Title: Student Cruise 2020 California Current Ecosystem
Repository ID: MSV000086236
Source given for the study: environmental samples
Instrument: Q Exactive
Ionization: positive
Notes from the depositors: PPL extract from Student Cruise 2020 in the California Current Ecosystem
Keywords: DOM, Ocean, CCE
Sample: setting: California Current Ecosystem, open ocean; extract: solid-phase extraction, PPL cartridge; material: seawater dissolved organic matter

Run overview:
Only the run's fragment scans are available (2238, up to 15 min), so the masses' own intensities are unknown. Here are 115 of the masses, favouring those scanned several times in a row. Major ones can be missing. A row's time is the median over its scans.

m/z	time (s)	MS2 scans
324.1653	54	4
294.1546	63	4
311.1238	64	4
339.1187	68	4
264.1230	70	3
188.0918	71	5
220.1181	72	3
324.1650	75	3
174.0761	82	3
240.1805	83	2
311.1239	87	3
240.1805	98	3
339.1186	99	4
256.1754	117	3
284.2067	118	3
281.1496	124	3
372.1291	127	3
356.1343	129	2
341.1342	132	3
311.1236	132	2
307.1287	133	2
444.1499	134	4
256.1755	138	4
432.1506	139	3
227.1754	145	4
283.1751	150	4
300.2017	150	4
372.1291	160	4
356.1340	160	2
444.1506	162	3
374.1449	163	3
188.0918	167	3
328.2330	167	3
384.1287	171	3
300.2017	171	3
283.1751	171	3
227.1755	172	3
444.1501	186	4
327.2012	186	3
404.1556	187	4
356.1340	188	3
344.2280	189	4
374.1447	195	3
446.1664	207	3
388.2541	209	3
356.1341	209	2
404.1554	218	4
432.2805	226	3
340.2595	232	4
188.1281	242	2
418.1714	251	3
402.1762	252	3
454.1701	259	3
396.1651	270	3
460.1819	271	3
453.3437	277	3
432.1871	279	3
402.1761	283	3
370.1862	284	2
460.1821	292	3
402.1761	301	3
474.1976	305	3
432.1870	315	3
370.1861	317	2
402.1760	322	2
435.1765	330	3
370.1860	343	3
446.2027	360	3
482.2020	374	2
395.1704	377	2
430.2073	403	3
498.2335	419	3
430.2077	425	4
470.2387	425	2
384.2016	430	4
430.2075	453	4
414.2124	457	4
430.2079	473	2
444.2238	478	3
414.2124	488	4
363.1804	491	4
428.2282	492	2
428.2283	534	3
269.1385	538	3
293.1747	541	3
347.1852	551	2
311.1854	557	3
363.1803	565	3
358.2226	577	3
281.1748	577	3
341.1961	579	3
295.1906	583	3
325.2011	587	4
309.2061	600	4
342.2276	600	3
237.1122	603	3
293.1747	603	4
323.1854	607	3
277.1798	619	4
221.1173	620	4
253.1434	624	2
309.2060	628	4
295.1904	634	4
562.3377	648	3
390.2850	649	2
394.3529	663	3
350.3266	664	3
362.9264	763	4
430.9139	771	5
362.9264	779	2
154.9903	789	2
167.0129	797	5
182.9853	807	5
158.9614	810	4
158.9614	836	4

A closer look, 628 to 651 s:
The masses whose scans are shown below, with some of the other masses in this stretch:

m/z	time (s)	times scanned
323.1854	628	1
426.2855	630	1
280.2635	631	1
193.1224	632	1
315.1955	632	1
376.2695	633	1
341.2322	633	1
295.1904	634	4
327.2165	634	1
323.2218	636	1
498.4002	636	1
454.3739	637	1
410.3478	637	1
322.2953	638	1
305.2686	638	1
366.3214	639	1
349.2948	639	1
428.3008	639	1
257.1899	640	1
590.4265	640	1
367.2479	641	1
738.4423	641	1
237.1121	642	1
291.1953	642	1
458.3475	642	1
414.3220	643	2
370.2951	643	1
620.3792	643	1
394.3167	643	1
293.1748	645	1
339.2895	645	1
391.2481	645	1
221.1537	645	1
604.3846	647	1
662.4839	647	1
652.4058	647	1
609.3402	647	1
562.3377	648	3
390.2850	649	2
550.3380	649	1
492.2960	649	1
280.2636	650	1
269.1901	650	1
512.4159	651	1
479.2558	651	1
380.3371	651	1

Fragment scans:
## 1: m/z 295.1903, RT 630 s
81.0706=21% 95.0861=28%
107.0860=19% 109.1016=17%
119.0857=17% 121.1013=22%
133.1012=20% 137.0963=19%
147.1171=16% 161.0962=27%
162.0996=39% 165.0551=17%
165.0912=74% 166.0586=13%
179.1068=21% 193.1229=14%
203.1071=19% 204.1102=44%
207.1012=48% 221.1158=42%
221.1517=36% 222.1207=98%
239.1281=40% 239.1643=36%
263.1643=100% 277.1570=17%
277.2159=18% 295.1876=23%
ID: C17H27O4+; most likely C17H26O4 as [M+H]+. No structure assigned.
Peaks: 81.0706: C6H9+; 95.0861: C7H11+; 107.0860: C8H11+; 109.1016: C8H13+; 119.0857: C9H11+; 121.1013: C9H13+; 133.1012: C10H13+; 137.0963: C9H13O+; 147.1171: C11H15+; 161.0962: C11H13O+; 165.0551: C9H9O3+; 165.0912: C10H13O2+; 179.1068: C11H15O2+; 193.1229: C12H17O2+; 239.1281: C13H19O4+ (C4H8 lost); 239.1643: C14H23O3+ (C3H4O lost); 263.1643: C16H23O3+ (CH4O lost)

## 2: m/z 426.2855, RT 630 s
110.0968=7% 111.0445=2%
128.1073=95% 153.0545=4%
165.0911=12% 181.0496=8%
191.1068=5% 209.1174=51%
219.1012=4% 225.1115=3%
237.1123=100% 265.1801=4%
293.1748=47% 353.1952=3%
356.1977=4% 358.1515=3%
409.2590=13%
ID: Tentative composition C23H40NO6+.
Peaks: 153.0545: C8H9O3+; 165.0911: C10H13O2+; 181.0496: C9H9O4+; 191.1068: C12H15O2+; 209.1174: C12H17O3+; 237.1123: C13H17O4+; 293.1748: C17H25O4+; 409.2590: C23H37O6+ (NH3 lost)

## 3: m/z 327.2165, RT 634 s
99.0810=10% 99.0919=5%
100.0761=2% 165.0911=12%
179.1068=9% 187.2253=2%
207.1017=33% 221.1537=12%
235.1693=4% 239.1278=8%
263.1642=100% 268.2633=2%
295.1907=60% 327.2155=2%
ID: Tentative composition C18H31O5+.
Peaks: 99.0810: C6H11O+; 165.0911: C10H13O2+; 179.1068: C11H15O2+; 221.1537: C14H21O2+; 239.1278: C13H19O4+ (C5H12O lost); 263.1642: C16H23O3+; 295.1907: C17H27O4+ (CH4O lost); 327.2155: C18H31O5+ (precursor)

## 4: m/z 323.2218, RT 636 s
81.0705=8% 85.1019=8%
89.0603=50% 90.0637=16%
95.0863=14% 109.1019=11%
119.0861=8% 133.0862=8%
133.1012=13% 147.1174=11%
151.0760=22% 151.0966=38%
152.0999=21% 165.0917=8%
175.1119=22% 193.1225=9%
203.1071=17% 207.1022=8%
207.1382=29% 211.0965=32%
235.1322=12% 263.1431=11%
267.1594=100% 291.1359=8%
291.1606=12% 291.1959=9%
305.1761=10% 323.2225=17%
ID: C19H31O4+; most likely C19H30O4 as [M+H]+. No structure assigned.
Peaks: 81.0705: C6H9+; 85.1019: C6H13+; 95.0863: C7H11+; 109.1019: C8H13+; 119.0861: C9H11+; 133.1012: C10H13+; 147.1174: C11H15+; 151.0760: C9H11O2+; 151.0966: C6H15O4+; 165.0917: C10H13O2+; 175.1119: C12H15O+; 193.1225: C12H17O2+; 207.1022: C12H15O3+; 207.1382: C13H19O2+; 211.0965: C11H15O4+; 267.1594: C15H23O4+ (C4H8 lost); 291.1959: C18H27O3+ (CH4O lost); 323.2225: C19H31O4+ (precursor)

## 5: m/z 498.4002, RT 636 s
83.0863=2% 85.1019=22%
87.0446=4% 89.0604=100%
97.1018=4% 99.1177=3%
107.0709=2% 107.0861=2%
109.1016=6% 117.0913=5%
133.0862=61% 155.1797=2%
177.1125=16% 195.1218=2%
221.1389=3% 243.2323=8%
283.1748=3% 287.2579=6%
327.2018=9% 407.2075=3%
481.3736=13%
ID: Tentatively CCCCCCCCCCCOCCOCCOCCOCCOCCOCCOCCO or a related isomer (C25H52O8, [M+NH4]+). Likely class: Organooxygen compounds.
Peaks: 85.1019: C6H13+; 87.0446: C4H7O2+; 89.0604: C4H9O2+; 109.1016: C8H13+; 117.0913: C6H13O2+; 133.0862: C6H13O3+; 177.1125: C8H17O4+; 243.2323: C15H31O2+; 327.2018: C14H31O8+

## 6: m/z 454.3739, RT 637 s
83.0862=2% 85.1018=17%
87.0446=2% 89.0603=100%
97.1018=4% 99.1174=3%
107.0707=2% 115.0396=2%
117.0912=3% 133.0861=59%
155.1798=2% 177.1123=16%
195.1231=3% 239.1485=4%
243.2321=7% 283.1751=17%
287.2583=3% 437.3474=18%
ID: Tentatively CCCCCCCCCCCOCCOCCOCCOCCOCCOCCO or a related isomer (C23H48O7, [M+NH4]+). Likely class: Organooxygen compounds.
Peaks: 85.1018: C6H13+; 89.0603: C4H9O2+; 133.0861: C6H13O3+; 177.1123: C8H17O4+; 243.2321: C15H31O2+

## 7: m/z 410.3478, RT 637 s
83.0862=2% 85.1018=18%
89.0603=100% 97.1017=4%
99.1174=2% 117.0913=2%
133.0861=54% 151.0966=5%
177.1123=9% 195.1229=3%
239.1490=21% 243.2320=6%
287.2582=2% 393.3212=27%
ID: Tentatively 2-[2-[2-[2-(2-undecoxyethoxy)ethoxy]ethoxy]ethoxy]ethanol, CCCCCCCCCCCOCCOCCOCCOCCOCCO or a related isomer (C21H44O6, [M+NH4]+). Likely class: Organooxygen compounds.
Peaks: 85.1018: C6H13+; 151.0966: C6H15O4+; 239.1490: C10H23O6+

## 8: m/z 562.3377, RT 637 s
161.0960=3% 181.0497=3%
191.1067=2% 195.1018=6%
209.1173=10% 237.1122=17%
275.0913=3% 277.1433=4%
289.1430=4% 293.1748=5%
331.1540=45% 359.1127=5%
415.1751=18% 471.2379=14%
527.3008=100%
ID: C31H48NO8+; most likely C31H44O8 as [M+NH4]+. No structure assigned.
Peaks: 195.1018: C11H15O3+; 209.1173: C12H17O3+; 237.1122: C13H17O4+; 527.3008: C31H43O7+ (H2O + NH3 lost)

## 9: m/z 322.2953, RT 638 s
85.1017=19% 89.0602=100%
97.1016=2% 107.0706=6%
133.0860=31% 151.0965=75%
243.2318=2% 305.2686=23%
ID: Tentatively 2-[2-(2-undecoxyethoxy)ethoxy]ethanol, CCCCCCCCCCCOCCOCCOCCO or a related isomer (C17H36O4, [M+NH4]+). Likely class: Organooxygen compounds.
Peaks: 85.1017: C6H13+; 107.0706: C4H11O3+; 151.0965: C6H15O4+

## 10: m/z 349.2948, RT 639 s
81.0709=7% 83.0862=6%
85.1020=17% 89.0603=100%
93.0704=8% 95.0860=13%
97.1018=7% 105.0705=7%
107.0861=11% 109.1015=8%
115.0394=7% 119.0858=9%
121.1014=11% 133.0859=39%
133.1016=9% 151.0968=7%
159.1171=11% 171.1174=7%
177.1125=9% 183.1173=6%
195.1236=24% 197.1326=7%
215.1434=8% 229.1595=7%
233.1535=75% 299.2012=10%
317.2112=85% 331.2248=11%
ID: Tentative composition C19H41O5+.
Peaks: 81.0709: C6H9+; 83.0862: C6H11+; 85.1020: C6H13+; 93.0704: C7H9+; 95.0860: C7H11+; 97.1018: C7H13+; 105.0705: C8H9+; 107.0861: C8H11+; 109.1015: C8H13+; 115.0394: C5H7O3+; 119.0858: C9H11+; 121.1014: C9H13+; 133.1016: C10H13+; 151.0968: C6H15O4+; 159.1171: C12H15+; 195.1236: C8H19O5+
Possible structures for C19H40O5 [M+H]+ (probability): 2-[2-[2-[2-(3-methyldecoxy)ethoxy]ethoxy]ethoxy]ethanol, CCCCCCCC(C)CCOCCOCCOCCOCCO 4%; 2-[2-[2-[2-(4-methyldecoxy)ethoxy]ethoxy]ethoxy]ethanol, CCCCCCC(C)CCCOCCOCCOCCOCCO 4%; 2-[2-[2-(2-undecoxyethoxy)ethoxy]ethoxy]ethanol, CCCCCCCCCCCOCCOCCOCCOCCO 4%; other 88%

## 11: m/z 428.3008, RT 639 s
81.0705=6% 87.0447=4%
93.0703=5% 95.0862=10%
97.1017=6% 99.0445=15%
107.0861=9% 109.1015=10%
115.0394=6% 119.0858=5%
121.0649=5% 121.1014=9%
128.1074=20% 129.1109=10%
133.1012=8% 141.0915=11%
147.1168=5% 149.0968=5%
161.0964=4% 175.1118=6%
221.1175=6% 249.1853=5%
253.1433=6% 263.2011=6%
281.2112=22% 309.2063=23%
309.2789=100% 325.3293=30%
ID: Ion formula C23H42NO6+; adduct and structure open.

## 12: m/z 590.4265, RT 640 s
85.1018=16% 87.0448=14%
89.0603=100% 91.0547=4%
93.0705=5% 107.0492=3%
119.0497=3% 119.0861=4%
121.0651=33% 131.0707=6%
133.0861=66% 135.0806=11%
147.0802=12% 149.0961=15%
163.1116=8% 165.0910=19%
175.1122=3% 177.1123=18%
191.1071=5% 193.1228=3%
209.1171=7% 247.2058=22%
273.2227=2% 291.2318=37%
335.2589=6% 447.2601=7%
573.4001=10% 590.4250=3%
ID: Tentatively CCCCCCCCCc1ccc(OCCOCCOCCOCCOCCOCCOCCOCCO)cc1 or a related isomer (C31H56O9, [M+NH4]+). Likely class: Phenol ethers.
Peaks: 85.1018: C6H13+; 87.0448: C4H7O2+; 93.0705: C7H9+; 121.0651: C8H9O+; 131.0707: C6H11O3+; 135.0806: C9H11O+; 147.0802: C10H11O+; 149.0961: C10H13O+; 163.1116: C11H15O+; 165.0910: C10H13O2+; 191.1071: C12H15O2+; 209.1171: C12H17O3+; 247.2058: C17H27O+; 447.2601: C22H39O9+; 573.4001: C31H57O9+ (NH3 lost); 590.4250: C31H60NO9+ (precursor)
Possible structures for C31H56O9 [M+NH4]+ (probability): CCCCCCCCCc1ccc(OCCOCCOCCOCCOCCOCCOCCOCCO)cc1 30%; CCCCCCC(C)(C)c1ccc(OCCOCCOCCOCCOCCOCCOCCOCCO)cc1 20%; other 50%

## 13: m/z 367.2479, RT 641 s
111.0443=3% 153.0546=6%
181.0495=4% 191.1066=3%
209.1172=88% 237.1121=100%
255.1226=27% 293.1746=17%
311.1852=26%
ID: C21H35O5+; most likely C21H34O5 as [M+H]+. No structure assigned.
Peaks: 153.0546: C8H9O3+; 209.1172: C12H17O3+; 237.1121: C13H17O4+

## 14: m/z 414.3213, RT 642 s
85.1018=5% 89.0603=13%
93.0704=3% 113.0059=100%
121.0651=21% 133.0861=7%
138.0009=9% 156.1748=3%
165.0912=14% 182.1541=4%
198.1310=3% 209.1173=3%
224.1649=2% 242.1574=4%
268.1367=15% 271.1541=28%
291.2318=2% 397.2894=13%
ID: C23H44NO5+; most likely C23H40O5 as [M+NH4]+. No structure assigned. Much of the strong signal is not assigned to this ion.

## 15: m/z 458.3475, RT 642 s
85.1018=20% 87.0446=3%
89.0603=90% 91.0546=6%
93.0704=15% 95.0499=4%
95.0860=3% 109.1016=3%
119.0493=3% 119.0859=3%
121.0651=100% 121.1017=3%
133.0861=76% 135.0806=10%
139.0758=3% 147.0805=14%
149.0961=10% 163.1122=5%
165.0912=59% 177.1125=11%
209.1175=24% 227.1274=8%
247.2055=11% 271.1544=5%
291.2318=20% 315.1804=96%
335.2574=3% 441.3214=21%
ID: C25H48NO6+; most likely C25H44O6 as [M+NH4]+. No structure assigned. Likely class: Benzene and substituted derivatives.
Peaks: 85.1018: C6H13+; 91.0546: C7H7+; 93.0704: C7H9+; 95.0499: C6H7O+; 121.0651: C8H9O+; 135.0806: C9H11O+; 147.0805: C10H11O+; 149.0961: C10H13O+; 163.1122: C11H15O+; 165.0912: C10H13O2+; 209.1175: C12H17O3+; 271.1544: C14H23O5+; 315.1804: C16H27O6+; 441.3214: C25H45O6+ (NH3 lost)
Possible structures for C25H44O6 [M+NH4]+ (probability): CCCCCCC(C)(C)c1ccc(OCCOCCOCCOCCOCCO)cc1 28%; CCCCCCCCCc1ccc(OCCOCCOCCOCCOCCO)cc1 14%; other 58%

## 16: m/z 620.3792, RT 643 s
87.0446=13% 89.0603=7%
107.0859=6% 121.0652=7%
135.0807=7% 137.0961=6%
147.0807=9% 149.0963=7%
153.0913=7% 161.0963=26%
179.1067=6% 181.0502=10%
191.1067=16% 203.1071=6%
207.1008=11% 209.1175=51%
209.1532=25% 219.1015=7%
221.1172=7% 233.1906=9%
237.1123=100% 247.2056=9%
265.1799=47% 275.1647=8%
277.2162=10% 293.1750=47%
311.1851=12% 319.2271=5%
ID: Tentative composition C34H54NO9+.
Peaks: 87.0446: C4H7O2+; 107.0859: C8H11+; 121.0652: C8H9O+; 135.0807: C9H11O+; 137.0961: C9H13O+; 147.0807: C10H11O+; 149.0963: C10H13O+; 153.0913: C9H13O2+; 161.0963: C11H13O+; 179.1067: C11H15O2+; 181.0502: C9H9O4+; 191.1067: C12H15O2+; 203.1071: C13H15O2+; 209.1175: C12H17O3+; 219.1015: C13H15O3+; 221.1172: C13H17O3+; 233.1906: C16H25O+; 237.1123: C13H17O4+; 247.2056: C17H27O+; 265.1799: C16H25O3+; 275.1647: C17H23O3+; 277.2162: C18H29O2+; 293.1750: C17H25O4+; 319.2271: C20H31O3+

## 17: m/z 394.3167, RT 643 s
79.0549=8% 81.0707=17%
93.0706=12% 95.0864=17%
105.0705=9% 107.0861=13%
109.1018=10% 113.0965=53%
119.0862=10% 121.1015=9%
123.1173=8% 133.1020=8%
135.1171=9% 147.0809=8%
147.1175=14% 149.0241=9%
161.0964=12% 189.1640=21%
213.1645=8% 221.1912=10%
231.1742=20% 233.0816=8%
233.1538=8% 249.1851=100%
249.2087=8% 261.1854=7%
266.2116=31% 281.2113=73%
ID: By mass alone: 147.1175 C11H15+, 135.1171 C10H15+, 133.1020 C10H13+, 123.1173 C9H15+, 121.1015 C9H13+, 119.0862 C9H11+, 113.0965 C7H13O+, 109.1018 C8H13+, 107.0861 C8H11+, 105.0705 C8H9+, 93.0706 C7H9+, 79.0549 C6H7+. Candidate ion formulas, none certain: C20H44NO6+ 0.38. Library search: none.

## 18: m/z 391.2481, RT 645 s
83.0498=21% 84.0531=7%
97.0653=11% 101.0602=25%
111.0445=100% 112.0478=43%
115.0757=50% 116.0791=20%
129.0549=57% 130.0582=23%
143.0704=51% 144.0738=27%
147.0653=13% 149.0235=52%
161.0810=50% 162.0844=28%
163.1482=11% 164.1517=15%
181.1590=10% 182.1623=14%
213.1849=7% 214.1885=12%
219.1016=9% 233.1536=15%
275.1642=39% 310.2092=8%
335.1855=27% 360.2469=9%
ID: C23H35O5+; most likely C23H34O5 as [M+H]+. No structure assigned. This scan alone may not settle the call.
Peaks: 83.0498: C5H7O+; 97.0653: C6H9O+; 101.0602: C5H9O2+; 111.0445: C6H7O2+; 115.0757: C6H11O2+; 129.0549: C6H9O3+; 143.0704: C7H11O3+; 147.0653: C6H11O4+; 149.0235: C8H5O3+; 161.0810: C7H13O4+; 163.1482: C12H19+; 181.1590: C12H21O+; 213.1849: C13H25O2+; 219.1016: C13H15O3+; 233.1536: C15H21O2+; 275.1642: C17H23O3+; 335.1855: C19H27O5+ (C4H8 lost)

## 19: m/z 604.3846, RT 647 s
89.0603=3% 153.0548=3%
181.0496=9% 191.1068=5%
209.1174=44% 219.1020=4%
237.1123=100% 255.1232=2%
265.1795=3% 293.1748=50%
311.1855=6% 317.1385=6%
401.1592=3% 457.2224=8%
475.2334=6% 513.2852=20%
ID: C34H54NO8+; most likely C34H50O8 as [M+NH4]+. No structure assigned.
Peaks: 181.0496: C9H9O4+; 191.1068: C12H15O2+; 209.1174: C12H17O3+; 237.1123: C13H17O4+; 293.1748: C17H25O4+; 311.1855: C17H27O5+; 317.1385: C18H21O5+; 475.2334: C26H35O8+

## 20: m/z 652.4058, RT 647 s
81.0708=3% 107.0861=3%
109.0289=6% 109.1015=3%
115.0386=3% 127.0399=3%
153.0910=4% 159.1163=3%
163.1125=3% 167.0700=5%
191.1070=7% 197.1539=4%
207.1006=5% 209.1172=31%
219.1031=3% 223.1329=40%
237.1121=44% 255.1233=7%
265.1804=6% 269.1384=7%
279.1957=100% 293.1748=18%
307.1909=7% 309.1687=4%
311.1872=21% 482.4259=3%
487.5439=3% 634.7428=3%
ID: Tentative composition C35H58NO10+.
Peaks: 109.0289: C6H5O2+; 167.0700: C9H11O3+; 191.1070: C12H15O2+; 197.1539: C12H21O2+; 209.1172: C12H17O3+; 223.1329: C13H19O3+; 237.1121: C13H17O4+; 255.1233: C13H19O5+; 265.1804: C16H25O3+; 269.1384: C14H21O5+; 279.1957: C17H27O3+; 307.1909: C18H27O4+; 311.1872: C17H27O5+

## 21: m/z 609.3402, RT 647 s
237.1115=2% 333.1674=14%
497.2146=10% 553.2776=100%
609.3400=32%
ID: Comes out with scan 19, and together they fit one molecule, C34H50O8, as [M+NH4]+ there and [M+Na]+ here. That would make the ion C34H50NaO8+.
Peaks: 333.1674: C17H26NaO5+; 553.2776: C30H42NaO8+ (C4H8 lost); 609.3400: C34H50NaO8+ (precursor)

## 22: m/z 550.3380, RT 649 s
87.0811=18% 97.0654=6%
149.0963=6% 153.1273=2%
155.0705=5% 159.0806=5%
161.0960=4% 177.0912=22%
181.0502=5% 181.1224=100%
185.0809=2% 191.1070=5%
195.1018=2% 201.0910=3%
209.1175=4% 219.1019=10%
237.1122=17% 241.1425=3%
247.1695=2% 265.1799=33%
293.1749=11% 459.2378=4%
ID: C30H48NO8+; most likely C30H44O8 as [M+NH4]+. No structure assigned.
Peaks: 87.0811: C5H11O+; 97.0654: C6H9O+; 149.0963: C10H13O+; 155.0705: C8H11O3+; 159.0806: C11H11O+; 177.0912: C11H13O2+; 181.0502: C9H9O4+; 181.1224: C11H17O2+; 191.1070: C12H15O2+; 219.1019: C13H15O3+; 237.1122: C13H17O4+; 265.1799: C16H25O3+; 293.1749: C17H25O4+

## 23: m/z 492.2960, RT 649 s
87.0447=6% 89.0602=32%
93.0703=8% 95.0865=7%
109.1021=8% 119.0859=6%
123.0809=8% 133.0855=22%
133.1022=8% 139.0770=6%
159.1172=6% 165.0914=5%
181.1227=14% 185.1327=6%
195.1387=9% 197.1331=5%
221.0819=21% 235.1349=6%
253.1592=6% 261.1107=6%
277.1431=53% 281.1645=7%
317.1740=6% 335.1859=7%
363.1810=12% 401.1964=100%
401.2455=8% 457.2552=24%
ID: Tentative composition C27H42NO7+.

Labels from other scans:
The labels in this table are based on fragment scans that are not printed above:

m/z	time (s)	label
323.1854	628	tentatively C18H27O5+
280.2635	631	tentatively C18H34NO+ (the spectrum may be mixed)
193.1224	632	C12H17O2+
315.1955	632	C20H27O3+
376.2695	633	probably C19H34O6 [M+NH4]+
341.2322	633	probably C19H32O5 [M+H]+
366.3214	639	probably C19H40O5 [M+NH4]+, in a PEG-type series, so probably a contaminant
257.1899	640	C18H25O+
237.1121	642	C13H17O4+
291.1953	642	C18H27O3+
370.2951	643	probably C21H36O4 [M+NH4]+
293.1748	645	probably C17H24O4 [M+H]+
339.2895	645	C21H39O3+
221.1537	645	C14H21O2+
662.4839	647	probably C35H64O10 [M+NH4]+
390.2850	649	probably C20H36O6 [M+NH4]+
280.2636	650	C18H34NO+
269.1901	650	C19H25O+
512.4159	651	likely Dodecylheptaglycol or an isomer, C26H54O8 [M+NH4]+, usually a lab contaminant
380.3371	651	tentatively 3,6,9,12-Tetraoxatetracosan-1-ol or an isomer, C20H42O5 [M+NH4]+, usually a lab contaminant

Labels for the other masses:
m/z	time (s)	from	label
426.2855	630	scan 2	tentatively C23H40NO6+
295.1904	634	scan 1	probably C17H26O4 [M+H]+
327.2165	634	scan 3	tentatively C18H31O5+
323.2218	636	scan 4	probably C19H30O4 [M+H]+
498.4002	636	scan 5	tentatively CCCCCCCCCCCOCCOCCOCCOCCOCCOCCOCCO or an isomer, C25H52O8 [M+NH4]+, usually a lab contaminant
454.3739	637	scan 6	tentatively CCCCCCCCCCCOCCOCCOCCOCCOCCOCCO or an isomer, C23H48O7 [M+NH4]+, usually a lab contaminant
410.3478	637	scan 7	tentatively 2-[2-[2-[2-(2-undecoxyethoxy)ethoxy]ethoxy]ethoxy]ethanol or an isomer, C21H44O6 [M+NH4]+, usually a lab contaminant
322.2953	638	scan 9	tentatively 2-[2-(2-undecoxyethoxy)ethoxy]ethanol or an isomer, C17H36O4 [M+NH4]+, usually a lab contaminant
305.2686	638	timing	probably [M+H]+ of the molecule that gives 322.2953 (tentatively 2-[2-(2-undecoxyethoxy)ethoxy]ethanol or an isomer), usually a lab contaminant
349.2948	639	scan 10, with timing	probably [M+H]+ of the molecule that gives 366.3214 (C19H40O5), in a PEG-type series, so probably a contaminant
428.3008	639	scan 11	probably C23H42NO6+
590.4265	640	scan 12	tentatively CCCCCCCCCc1ccc(OCCOCCOCCOCCOCCOCCOCCOCCO)cc1 or an isomer, C31H56O9 [M+NH4]+, usually a lab contaminant
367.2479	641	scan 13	probably C21H34O5 [M+H]+
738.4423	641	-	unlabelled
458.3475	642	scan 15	probably C25H44O6 [M+NH4]+
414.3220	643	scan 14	probably C23H40O5 [M+NH4]+ (the spectrum may be mixed)
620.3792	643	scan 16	tentatively C34H54NO9+
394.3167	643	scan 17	unlabelled
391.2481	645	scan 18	probably C23H34O5 [M+H]+
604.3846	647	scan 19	probably C34H50O8 [M+NH4]+
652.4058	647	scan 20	tentatively C35H58NO10+
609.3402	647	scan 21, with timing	probably [M+Na]+ of the molecule that gives 604.3846 (C34H50O8)
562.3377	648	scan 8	probably C31H44O8 [M+NH4]+
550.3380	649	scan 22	probably C30H44O8 [M+NH4]+
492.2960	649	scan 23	tentatively C27H42NO7+
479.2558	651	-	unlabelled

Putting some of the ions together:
- At 638 s, 2 masses probably come from one molecule, tentatively 2-[2-(2-undecoxyethoxy)ethoxy]ethanol or an isomer (C17H36O4), usually a lab contaminant: 322.2953 [M+NH4]+ and 305.2686 [M+H]+.
- At 639 s, 2 masses probably come from one molecule, C19H40O5, in a PEG-type series, so probably a contaminant: 366.3214 [M+NH4]+ and 349.2948 [M+H]+.
- At 647 s, 2 masses probably come from one molecule, C34H50O8: 604.3846 [M+NH4]+ and 609.3402 [M+Na]+.